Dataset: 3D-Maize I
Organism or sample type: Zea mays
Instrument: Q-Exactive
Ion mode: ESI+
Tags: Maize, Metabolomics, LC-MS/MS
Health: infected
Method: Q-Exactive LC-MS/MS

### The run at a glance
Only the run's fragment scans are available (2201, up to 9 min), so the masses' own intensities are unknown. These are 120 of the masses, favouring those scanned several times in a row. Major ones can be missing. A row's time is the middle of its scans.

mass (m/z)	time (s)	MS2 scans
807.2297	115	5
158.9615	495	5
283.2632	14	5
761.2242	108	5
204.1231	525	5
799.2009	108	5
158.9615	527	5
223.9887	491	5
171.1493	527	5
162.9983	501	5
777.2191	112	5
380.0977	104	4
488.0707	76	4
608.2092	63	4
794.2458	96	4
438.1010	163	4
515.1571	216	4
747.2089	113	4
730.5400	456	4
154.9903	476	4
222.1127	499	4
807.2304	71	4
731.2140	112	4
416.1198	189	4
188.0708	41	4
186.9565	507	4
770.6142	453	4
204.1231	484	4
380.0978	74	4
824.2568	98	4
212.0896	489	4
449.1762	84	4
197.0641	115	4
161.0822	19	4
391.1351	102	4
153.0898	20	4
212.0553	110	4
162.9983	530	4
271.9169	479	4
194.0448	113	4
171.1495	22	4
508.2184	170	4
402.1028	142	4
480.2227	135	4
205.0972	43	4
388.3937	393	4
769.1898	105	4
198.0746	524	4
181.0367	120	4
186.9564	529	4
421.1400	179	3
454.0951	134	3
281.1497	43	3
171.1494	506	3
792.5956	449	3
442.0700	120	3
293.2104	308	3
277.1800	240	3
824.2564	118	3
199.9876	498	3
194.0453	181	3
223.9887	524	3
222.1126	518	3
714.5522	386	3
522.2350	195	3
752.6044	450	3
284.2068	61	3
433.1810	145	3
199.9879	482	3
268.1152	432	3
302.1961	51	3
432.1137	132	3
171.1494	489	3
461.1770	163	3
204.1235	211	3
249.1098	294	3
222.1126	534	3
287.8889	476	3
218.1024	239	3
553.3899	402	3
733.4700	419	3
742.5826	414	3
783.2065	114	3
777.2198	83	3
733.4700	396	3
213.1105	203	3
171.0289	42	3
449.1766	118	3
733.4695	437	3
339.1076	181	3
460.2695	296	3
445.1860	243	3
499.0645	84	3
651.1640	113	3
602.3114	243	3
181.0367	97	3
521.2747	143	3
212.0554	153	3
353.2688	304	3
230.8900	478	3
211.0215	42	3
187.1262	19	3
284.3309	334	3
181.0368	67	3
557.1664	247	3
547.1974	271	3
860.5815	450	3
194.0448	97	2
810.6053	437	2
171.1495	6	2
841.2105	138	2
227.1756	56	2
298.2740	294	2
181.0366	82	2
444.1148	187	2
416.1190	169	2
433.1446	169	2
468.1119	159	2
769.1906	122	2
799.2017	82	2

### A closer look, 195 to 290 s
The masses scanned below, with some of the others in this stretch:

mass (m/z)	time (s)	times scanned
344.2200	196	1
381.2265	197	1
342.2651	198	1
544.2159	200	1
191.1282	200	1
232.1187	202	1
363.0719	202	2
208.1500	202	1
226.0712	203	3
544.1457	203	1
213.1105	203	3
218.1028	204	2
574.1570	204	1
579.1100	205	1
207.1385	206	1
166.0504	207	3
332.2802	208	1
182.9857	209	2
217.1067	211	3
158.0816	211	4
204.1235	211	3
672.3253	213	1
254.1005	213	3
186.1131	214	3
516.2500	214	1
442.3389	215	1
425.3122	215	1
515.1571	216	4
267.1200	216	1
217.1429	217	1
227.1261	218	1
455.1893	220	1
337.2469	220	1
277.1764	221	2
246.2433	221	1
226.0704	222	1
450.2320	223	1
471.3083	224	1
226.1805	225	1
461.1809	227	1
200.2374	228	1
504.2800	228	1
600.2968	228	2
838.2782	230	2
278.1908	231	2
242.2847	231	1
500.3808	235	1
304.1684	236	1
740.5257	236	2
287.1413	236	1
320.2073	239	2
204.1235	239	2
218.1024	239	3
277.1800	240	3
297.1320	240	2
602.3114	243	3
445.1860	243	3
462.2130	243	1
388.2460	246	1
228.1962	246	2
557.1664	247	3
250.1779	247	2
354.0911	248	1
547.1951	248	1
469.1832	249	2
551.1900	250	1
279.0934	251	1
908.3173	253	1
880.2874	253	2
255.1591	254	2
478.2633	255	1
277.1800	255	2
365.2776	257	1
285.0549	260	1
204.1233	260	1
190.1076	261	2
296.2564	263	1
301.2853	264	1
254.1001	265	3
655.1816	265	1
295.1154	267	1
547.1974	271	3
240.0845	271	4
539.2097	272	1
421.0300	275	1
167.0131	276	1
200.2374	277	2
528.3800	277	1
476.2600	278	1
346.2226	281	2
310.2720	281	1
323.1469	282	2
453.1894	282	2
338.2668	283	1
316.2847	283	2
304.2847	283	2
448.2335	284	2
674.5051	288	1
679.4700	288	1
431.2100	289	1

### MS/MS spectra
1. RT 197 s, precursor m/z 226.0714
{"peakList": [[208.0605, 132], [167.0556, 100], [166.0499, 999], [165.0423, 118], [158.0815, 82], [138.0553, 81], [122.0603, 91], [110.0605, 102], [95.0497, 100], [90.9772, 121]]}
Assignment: Tentatively HDMBOA, COc1ccc2c(c1)OC(O)C(=O)N2OC or a related isomer (C10H11NO5, [M+H]+).
Chance of each structure for C10H11NO5 [M+H]+:
HDMBOA, COc1ccc2c(c1)OC(O)C(=O)N2OC 27%
none of these 73%
Assigned peaks:
m/z 208.0605 C10H10NO4+ (H2O lost)
m/z 166.0499 C8H8NO3+ (C2H4O2 lost)
m/z 165.0423 C8H7NO3+•
m/z 138.0553 C7H8NO2+ (C3H4O3 lost)
m/z 122.0603 C7H8NO+ (C3H4O4 lost)
m/z 110.0605 C6H8NO+ (C4H4O4 lost)
m/z 95.0497 C6H7O+ (C4H5NO4 lost)

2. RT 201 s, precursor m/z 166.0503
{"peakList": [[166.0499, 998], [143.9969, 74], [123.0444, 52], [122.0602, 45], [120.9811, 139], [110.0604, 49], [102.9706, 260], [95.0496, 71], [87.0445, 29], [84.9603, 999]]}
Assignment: The ion is C8H8NO3+. Possibly formed in the source. Some main peaks are unassigned, so the spectrum may be mixed.

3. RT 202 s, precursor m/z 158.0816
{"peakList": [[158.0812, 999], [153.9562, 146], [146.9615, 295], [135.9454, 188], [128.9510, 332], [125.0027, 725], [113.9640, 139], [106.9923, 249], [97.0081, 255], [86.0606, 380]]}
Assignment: The ion is C7H12NO3+. Another ion of the same compound would help confirm this. Some main peaks are unassigned, so the spectrum may be mixed.

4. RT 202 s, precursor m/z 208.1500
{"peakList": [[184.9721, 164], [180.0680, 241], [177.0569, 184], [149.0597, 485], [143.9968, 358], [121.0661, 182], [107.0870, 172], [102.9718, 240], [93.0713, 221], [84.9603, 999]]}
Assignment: No confident match or formula.

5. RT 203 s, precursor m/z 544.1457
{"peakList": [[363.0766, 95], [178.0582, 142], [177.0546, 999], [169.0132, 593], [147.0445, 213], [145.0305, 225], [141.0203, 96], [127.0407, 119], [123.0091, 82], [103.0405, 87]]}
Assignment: Tentative composition C26H26NO12+. Another ion of the same compound would help confirm this.
Assigned peaks:
m/z 177.0546 C10H9O3+
m/z 169.0132 C7H5O5+
m/z 147.0445 C9H7O2+

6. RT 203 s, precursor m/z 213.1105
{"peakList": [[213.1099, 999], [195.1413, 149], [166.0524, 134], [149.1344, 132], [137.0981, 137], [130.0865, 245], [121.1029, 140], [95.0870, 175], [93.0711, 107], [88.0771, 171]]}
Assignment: Tentative composition C9H18NaO4+. Another ion of the same compound would help confirm this.

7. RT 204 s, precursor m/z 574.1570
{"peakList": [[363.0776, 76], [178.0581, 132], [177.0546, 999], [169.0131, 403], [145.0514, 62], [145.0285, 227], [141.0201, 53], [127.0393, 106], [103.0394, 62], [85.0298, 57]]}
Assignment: Tentative composition C27H28NO13+.
Assigned peaks:
m/z 177.0546 C10H9O3+
m/z 169.0131 C7H5O5+
m/z 145.0285 C9H5O2+
m/z 127.0393 C6H7O3+
m/z 103.0394 C4H7O3+

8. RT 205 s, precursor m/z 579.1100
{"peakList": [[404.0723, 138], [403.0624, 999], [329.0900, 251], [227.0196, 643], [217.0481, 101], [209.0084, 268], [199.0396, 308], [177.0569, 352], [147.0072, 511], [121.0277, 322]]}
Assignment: Tentative composition C27H24NaO13+.
Assigned peaks:
m/z 404.0723 C17H17NaO10+•
m/z 227.0196 C9H7O7+
m/z 217.0481 C10H10NaO4+
m/z 209.0084 C9H5O6+
m/z 199.0396 C12H7O3+

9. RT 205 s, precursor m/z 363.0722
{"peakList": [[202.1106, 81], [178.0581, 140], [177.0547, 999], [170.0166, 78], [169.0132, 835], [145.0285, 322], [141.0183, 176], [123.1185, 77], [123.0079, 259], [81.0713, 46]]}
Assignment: C17H15O9+; most likely C17H14O9 as [M+H]+. No structure assigned.
Assigned peaks:
m/z 177.0547 C10H9O3+ (C7H6O6 lost)
m/z 169.0132 C7H5O5+ (C10H10O4 lost)
m/z 145.0285 C9H5O2+
m/z 141.0183 C6H5O4+

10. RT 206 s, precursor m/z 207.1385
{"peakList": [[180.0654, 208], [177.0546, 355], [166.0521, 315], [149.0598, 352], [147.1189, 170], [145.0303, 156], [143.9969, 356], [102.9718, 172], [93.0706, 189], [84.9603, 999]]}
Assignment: The ion is C13H19O2+. A better scan would help confirm this. Some main peaks are unassigned, so the spectrum may be mixed.

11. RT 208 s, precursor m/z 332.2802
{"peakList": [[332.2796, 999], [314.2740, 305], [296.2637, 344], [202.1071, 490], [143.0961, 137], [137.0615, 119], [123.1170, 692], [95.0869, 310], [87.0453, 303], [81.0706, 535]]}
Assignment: Tentative composition C18H38NO4+. A better scan would help confirm this.

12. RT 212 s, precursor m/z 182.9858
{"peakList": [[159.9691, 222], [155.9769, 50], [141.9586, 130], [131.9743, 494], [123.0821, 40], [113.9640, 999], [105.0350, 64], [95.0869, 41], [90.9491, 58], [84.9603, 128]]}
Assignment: Likely inorganic or metal-containing ion.

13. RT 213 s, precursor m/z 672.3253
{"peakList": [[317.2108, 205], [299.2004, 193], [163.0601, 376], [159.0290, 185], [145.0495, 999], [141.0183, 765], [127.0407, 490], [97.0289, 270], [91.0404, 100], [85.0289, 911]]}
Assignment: Small ions: 97.0289 C5H5O2+, 85.0289 C4H5O2+.

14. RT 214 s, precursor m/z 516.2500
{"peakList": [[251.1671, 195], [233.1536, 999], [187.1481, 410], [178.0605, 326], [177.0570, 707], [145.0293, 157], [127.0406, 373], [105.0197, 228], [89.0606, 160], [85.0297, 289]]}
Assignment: Small ions: 89.0606 C4H9O2+.

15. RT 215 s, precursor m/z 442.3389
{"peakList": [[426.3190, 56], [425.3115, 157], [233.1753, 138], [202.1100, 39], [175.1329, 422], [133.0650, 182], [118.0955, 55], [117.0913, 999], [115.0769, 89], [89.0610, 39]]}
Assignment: [M+NH4]+ of C21H44O8; probably PPG (7), CC(O)COC(C)COC(C)COC(C)COC(C)COC(C)COC(C)CO or a near isomer. Likely class: Organooxygen compounds.
Chance of each structure for C21H44O8 [M+NH4]+:
PPG (7), CC(O)COC(C)COC(C)COC(C)COC(C)COC(C)COC(C)CO 42%
OCCCOCCCOCCCOCCCOCCCOCCCOCCCO 10%
CC(O)COCC(C)OCC(C)OCC(C)OCC(C)OCC(C)OCC(C)O 7%
none of these 41%
Assigned peaks:
m/z 425.3115 C21H45O8+ (NH3 lost)
m/z 233.1753 C12H25O4+
m/z 175.1329 C9H19O3+
m/z 133.0650 C9H9O+
m/z 117.0913 C6H13O2+

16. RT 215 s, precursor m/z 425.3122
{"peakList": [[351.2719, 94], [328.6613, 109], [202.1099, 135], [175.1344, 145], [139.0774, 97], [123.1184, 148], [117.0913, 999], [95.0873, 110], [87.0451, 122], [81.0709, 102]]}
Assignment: Appears at about the same time as scan 15, and together they fit one molecule, C21H44O8, as [M+NH4]+ there and [M+H]+ here. Likely PPG (7), CC(O)COC(C)COC(C)COC(C)COC(C)COC(C)COC(C)CO (C21H44O8, [M+H]+). Likely class: Organooxygen compounds.
Chance of each structure for C21H44O8 [M+H]+:
PPG (7), CC(O)COC(C)COC(C)COC(C)COC(C)COC(C)COC(C)CO 77%
none of these 23%
Assigned peaks:
m/z 117.0913 C6H13O2+
m/z 87.0451 C4H7O2+
m/z 81.0709 C6H9+

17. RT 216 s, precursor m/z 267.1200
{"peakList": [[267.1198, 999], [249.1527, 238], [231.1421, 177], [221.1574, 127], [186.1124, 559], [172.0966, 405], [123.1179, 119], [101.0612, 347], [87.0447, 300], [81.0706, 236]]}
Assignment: Small ions: 123.1179 C9H15+, 87.0447 C4H7O2+, 81.0706 C6H9+.

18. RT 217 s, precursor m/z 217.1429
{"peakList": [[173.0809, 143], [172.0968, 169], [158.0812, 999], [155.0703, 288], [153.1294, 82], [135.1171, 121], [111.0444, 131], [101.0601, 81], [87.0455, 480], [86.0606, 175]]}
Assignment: Tentative composition C11H21O4+. The call may need more than this one scan.

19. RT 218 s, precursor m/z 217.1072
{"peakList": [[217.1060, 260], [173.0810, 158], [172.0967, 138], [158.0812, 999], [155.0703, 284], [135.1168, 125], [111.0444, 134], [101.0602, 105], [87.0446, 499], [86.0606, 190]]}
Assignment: Tentatively Azimexon, CC(C)(N1CC1C#N)N1CC1C(N)=O (C9H14N4O, [M+Na]+). The call may need more than this one scan.
Chance of each structure for C9H14N4O [M+Na]+:
Azimexon, CC(C)(N1CC1C#N)N1CC1C(N)=O 52%
none of these 48%
Assigned peaks:
m/z 217.1060 C9H14N4NaO+ (precursor)
m/z 173.0810 C7H10N4Na+ (C2H4O lost)
m/z 158.0812 C8H11N2Na+•
m/z 86.0606 C4H8NO+ (C5H6N3Na lost)

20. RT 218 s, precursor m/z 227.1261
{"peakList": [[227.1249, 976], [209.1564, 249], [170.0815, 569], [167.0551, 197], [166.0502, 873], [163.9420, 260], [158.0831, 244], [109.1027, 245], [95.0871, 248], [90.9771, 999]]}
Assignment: Tentative composition C10H20NaO4+. The call may need more than this one scan. Some main peaks are unassigned, so the spectrum may be mixed.

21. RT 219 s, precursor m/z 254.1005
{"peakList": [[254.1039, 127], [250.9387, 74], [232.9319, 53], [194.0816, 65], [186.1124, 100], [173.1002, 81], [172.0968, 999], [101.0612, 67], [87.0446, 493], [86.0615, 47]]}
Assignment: Tentatively 2-[acetyl(2-acetyloxyethyl)amino]ethyl acetate, CC(=O)OCCN(CCOC(C)=O)C(C)=O (C10H17NO5, [M+Na]+).
Chance of each structure for C10H17NO5 [M+Na]+:
2-[acetyl(2-acetyloxyethyl)amino]ethyl acetate, CC(=O)OCCN(CCOC(C)=O)C(C)=O 63%
none of these 37%
Assigned peaks:
m/z 194.0816 C10H12NO3+
m/z 186.1124 C9H16NO3+ (CHNaO2 lost)
m/z 172.0968 C8H14NO3+ (C2H3NaO2 lost)
m/z 87.0446 C4H7O2+ (C6H10NNaO3 lost)

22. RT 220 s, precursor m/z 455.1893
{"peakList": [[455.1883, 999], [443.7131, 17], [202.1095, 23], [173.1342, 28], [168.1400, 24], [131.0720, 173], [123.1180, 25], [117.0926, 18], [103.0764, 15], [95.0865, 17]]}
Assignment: The ion is C20H32NaO10+. Another ion of the same compound would help confirm this.

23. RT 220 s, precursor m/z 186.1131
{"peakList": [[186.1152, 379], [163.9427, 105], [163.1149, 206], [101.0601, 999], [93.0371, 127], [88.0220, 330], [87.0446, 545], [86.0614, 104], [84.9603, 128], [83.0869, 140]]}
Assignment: Tentative composition C9H16NO3+.
Assigned peaks:
m/z 186.1152 C9H16NO3+ (precursor)
m/z 101.0601 C5H9O2+ (C4H7NO lost)
m/z 87.0446 C4H7O2+ (C5H9NO lost)

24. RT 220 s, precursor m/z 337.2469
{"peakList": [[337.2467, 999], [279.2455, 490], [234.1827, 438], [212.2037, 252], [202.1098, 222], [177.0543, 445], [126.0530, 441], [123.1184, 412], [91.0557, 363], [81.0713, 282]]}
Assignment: The ion is C17H34N2NaO3+. Another ion of the same compound would help confirm this.

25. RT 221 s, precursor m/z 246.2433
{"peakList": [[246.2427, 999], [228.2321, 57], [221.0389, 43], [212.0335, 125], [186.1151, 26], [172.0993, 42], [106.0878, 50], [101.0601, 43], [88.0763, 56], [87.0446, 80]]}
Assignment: The ion is C14H32NO2+.

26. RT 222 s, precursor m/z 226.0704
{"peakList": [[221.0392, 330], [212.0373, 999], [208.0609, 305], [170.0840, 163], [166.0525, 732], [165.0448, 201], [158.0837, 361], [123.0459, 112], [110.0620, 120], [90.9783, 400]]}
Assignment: The ion is C10H12NO5+. A better scan would help confirm this. Some main peaks are unassigned, so the spectrum may be mixed.

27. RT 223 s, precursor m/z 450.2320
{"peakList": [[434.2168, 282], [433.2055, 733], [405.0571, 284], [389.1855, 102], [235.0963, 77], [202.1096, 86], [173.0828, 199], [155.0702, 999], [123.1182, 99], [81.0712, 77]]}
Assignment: Tentative composition C20H36NO10+. A better scan would help confirm this.

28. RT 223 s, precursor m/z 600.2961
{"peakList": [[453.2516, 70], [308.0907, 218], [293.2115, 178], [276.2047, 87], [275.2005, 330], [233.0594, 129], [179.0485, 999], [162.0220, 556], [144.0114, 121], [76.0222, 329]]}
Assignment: Tentative composition C28H46N3O9S+.
Assigned peaks:
m/z 308.0907 C10H18N3O6S+
m/z 293.2115 C18H29O3+
m/z 275.2005 C18H27O2+
m/z 179.0485 C5H11N2O3S+
m/z 162.0220 C5H8NO3S+
m/z 144.0114 C5H6NO2S+
m/z 76.0222 C2H6NS+

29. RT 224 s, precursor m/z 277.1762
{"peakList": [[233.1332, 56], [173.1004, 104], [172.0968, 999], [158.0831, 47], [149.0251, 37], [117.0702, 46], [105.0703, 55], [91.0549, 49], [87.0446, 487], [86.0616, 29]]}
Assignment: Tentative composition C12H25N2O5+.
Assigned peaks:
m/z 172.0968 C8H14NO3+ (C4H11NO2 lost)
m/z 117.0702 C9H9+
m/z 105.0703 C8H9+
m/z 91.0549 C7H7+
m/z 87.0446 C4H7O2+ (C8H18N2O3 lost)

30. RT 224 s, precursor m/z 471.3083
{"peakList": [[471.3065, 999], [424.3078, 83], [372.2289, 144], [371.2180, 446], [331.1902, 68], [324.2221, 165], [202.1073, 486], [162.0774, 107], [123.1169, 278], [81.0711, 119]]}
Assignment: Tentative composition C24H43N2O7+.
Assigned peaks:
m/z 471.3065 C24H43N2O7+ (precursor)
m/z 372.2289 C23H32O4+•
m/z 371.2180 C18H31N2O6+ (C6H12O lost)
m/z 324.2221 C21H28N2O+•
m/z 202.1073 C9H16NO4+
m/z 162.0774 C6H12NO4+
m/z 123.1169 C9H15+
m/z 81.0711 C6H9+

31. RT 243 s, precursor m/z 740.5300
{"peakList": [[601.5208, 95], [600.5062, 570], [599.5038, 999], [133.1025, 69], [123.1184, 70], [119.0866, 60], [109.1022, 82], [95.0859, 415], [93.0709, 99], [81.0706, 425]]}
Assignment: Small ions: 119.0866 C9H11+, 109.1022 C8H13+, 95.0859 C7H11+, 93.0709 C7H9+, 81.0706 C6H9+.

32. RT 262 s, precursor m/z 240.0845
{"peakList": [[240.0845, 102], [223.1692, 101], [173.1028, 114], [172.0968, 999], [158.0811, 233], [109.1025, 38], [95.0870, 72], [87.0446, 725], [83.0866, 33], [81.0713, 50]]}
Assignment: C9H15NNaO5+; most likely C9H15NO5 as [M+Na]+. No structure assigned. Likely class: Carboxylic acids and derivatives. Another ion of the same compound would help confirm this.
Assigned peaks:
m/z 240.0845 C9H15NNaO5+ (precursor)
m/z 172.0968 C8H14NO3+ (CHNaO2 lost)
m/z 158.0811 C7H12NO3+ (C2H3NaO2 lost)
m/z 87.0446 C4H7O2+ (C5H8NNaO3 lost)

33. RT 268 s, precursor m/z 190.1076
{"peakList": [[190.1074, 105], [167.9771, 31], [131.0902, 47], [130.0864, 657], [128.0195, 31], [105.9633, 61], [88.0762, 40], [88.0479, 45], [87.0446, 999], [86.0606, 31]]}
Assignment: The ion is C8H16NO4+. Likely class: Carboxylic acids and derivatives.
Assigned peaks:
m/z 190.1074 C8H16NO4+ (precursor)
m/z 130.0864 C6H12NO2+ (C2H4O2 lost)
m/z 87.0446 C4H7O2+ (C4H9NO2 lost)

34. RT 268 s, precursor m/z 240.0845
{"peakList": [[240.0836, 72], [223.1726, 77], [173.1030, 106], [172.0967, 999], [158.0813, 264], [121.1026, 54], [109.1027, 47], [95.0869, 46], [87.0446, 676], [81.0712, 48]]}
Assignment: C9H15NNaO5+; most likely C9H15NO5 as [M+Na]+. No structure assigned. Likely class: Carboxylic acids and derivatives. Another ion of the same compound would help confirm this.
Assigned peaks:
m/z 240.0836 C9H15NNaO5+ (precursor)
m/z 172.0967 C8H14NO3+ (CHNaO2 lost)
m/z 158.0813 C7H12NO3+ (C2H3NaO2 lost)
m/z 87.0446 C4H7O2+ (C5H8NNaO3 lost)

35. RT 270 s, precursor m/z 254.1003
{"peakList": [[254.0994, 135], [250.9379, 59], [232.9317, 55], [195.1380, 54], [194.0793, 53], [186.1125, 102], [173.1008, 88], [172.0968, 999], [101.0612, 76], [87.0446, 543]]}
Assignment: C10H17NNaO5+; most likely C10H17NO5 as [M+Na]+. No structure assigned. Likely class: Carboxylic acids and derivatives. Another ion of the same compound would help confirm this.
Assigned peaks:
m/z 254.0994 C10H17NNaO5+ (precursor)
m/z 194.0793 C8H13NNaO3+ (C2H4O2 lost)
m/z 186.1125 C9H16NO3+ (CHNaO2 lost)
m/z 172.0968 C8H14NO3+ (C2H3NaO2 lost)
m/z 87.0446 C4H7O2+ (C6H10NNaO3 lost)

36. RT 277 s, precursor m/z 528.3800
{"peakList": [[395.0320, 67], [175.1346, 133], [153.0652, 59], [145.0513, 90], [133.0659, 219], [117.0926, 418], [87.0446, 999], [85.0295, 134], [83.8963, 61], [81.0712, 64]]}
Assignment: Small ions: 145.0513 C7H5N4+, 87.0446 C4H7O2+.

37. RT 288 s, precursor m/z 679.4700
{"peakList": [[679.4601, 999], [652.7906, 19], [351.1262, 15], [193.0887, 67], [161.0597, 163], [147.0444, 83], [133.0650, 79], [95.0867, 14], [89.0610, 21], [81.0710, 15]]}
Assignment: Small ions: 95.0867 C7H11+, 81.0710 C6H9+.

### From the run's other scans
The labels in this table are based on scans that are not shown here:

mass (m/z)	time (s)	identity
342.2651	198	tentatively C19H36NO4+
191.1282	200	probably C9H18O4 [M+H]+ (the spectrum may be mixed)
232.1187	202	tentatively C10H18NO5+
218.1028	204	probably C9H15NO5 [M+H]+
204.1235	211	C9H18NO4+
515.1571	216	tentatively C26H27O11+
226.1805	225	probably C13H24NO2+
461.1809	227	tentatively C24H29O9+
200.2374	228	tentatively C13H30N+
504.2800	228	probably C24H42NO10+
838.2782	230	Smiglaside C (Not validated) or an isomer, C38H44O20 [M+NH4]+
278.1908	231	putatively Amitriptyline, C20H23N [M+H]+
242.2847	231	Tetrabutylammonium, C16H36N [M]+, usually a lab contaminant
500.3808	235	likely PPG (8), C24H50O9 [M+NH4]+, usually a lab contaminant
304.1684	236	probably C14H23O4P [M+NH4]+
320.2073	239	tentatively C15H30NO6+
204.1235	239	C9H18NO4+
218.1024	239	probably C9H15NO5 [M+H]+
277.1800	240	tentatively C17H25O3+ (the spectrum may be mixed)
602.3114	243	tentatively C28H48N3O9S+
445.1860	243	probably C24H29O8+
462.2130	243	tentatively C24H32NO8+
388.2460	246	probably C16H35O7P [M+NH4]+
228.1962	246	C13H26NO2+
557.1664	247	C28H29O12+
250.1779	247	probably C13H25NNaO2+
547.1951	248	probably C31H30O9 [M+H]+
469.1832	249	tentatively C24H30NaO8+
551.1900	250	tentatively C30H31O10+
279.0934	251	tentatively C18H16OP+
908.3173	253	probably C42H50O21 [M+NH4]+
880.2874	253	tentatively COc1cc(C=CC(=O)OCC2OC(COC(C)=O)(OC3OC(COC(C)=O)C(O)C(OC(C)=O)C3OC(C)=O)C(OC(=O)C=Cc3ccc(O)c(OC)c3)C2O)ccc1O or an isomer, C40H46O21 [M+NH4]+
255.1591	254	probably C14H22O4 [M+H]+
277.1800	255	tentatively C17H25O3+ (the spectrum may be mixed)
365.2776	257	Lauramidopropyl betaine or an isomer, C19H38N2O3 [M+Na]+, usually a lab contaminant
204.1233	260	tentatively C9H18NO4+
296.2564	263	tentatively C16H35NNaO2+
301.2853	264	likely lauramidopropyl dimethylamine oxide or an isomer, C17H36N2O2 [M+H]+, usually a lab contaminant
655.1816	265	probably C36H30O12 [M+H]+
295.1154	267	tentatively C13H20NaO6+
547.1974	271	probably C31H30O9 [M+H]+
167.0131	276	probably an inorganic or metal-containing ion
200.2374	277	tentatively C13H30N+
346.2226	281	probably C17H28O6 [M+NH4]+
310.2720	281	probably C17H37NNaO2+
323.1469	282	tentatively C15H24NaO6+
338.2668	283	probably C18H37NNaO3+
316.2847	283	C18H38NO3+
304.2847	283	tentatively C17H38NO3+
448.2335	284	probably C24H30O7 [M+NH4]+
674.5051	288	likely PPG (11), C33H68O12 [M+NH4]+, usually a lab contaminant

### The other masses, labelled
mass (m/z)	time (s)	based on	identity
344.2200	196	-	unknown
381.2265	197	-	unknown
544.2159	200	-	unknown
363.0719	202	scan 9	probably C17H14O9 [M+H]+
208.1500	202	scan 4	unknown
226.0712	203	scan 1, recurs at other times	tentatively HDMBOA or an isomer, C10H11NO5 [M+H]+ (perhaps background, or a peak's tail)
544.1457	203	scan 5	tentatively C26H26NO12+
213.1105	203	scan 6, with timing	probably [M+Na]+ of the molecule that gives 191.1282 (C9H18O4)
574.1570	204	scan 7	tentatively C27H28NO13+
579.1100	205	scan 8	tentatively C27H24NaO13+
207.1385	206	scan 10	probably C13H19O2+ (the spectrum may be mixed)
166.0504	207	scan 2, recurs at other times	probably C8H8NO3+ (the spectrum may be mixed) (perhaps background, or a peak's tail)
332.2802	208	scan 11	tentatively C18H38NO4+
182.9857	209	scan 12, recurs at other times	probably an inorganic or metal-containing ion (perhaps background, or a peak's tail)
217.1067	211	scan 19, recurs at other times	tentatively Azimexon, C9H14N4O [M+Na]+ (perhaps background, or a peak's tail)
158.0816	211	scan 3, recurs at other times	probably C7H12NO3+ (the spectrum may be mixed) (perhaps background, or a peak's tail)
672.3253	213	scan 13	unknown
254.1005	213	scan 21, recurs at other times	tentatively 2-[acetyl(2-acetyloxyethyl)amino]ethyl acetate, C10H17NO5 [M+Na]+, usually a lab contaminant (perhaps background, or a peak's tail)
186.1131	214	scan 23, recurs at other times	tentatively C9H16NO3+ (perhaps background, or a peak's tail)
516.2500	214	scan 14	unknown
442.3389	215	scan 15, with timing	probably [M+NH4]+ of the molecule that gives 425.3122 (likely PPG (7)), usually a lab contaminant
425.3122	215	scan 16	likely PPG (7), C21H44O8 [M+H]+, usually a lab contaminant
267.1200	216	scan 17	unknown
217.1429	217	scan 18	tentatively C11H21O4+
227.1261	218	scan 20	tentatively C10H20NaO4+ (the spectrum may be mixed)
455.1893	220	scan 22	probably C20H32NaO10+
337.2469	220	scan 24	probably C17H34N2NaO3+
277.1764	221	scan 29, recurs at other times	tentatively C12H25N2O5+ (perhaps background, or a peak's tail)
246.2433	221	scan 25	probably C14H32NO2+
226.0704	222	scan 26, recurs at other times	probably C10H12NO5+ (the spectrum may be mixed) (perhaps background, or a peak's tail)
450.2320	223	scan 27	tentatively C20H36NO10+
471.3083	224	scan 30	tentatively C24H43N2O7+
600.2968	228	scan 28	tentatively C28H46N3O9S+
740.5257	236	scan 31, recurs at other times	unknown (perhaps background, or a peak's tail)
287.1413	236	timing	probably [M+H]+ of the molecule that gives 304.1684 (C14H23O4P)
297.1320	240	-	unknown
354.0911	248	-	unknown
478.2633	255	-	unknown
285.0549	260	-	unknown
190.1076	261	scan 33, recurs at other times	C8H16NO4+ (perhaps background, or a peak's tail)
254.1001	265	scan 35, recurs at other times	probably C10H17NO5 [M+Na]+ (perhaps background, or a peak's tail)
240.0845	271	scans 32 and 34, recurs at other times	probably C9H15NO5 [M+Na]+ (perhaps background, or a peak's tail)
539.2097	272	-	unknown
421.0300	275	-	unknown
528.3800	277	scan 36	unknown
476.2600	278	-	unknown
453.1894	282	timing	probably [M+Na]+ of the molecule that gives 448.2335 (C24H30O7)
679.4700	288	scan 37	unknown
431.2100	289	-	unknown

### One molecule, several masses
- At 200 s, 2 masses probably come from one molecule, C9H18O4: 191.1282 [M+H]+ and 213.1105 [M+Na]+.
- At 215 s, 2 masses probably come from one molecule, likely PPG (7) (C21H44O8), usually a lab contaminant: 425.3122 [M+H]+ and 442.3389 [M+NH4]+.
- At 236 s, 2 masses probably come from one molecule, C14H23O4P: 304.1684 [M+NH4]+ and 287.1413 [M+H]+.
- At 284 s, 2 masses probably come from one molecule, C24H30O7: 448.2335 [M+NH4]+ and 453.1894 [M+Na]+.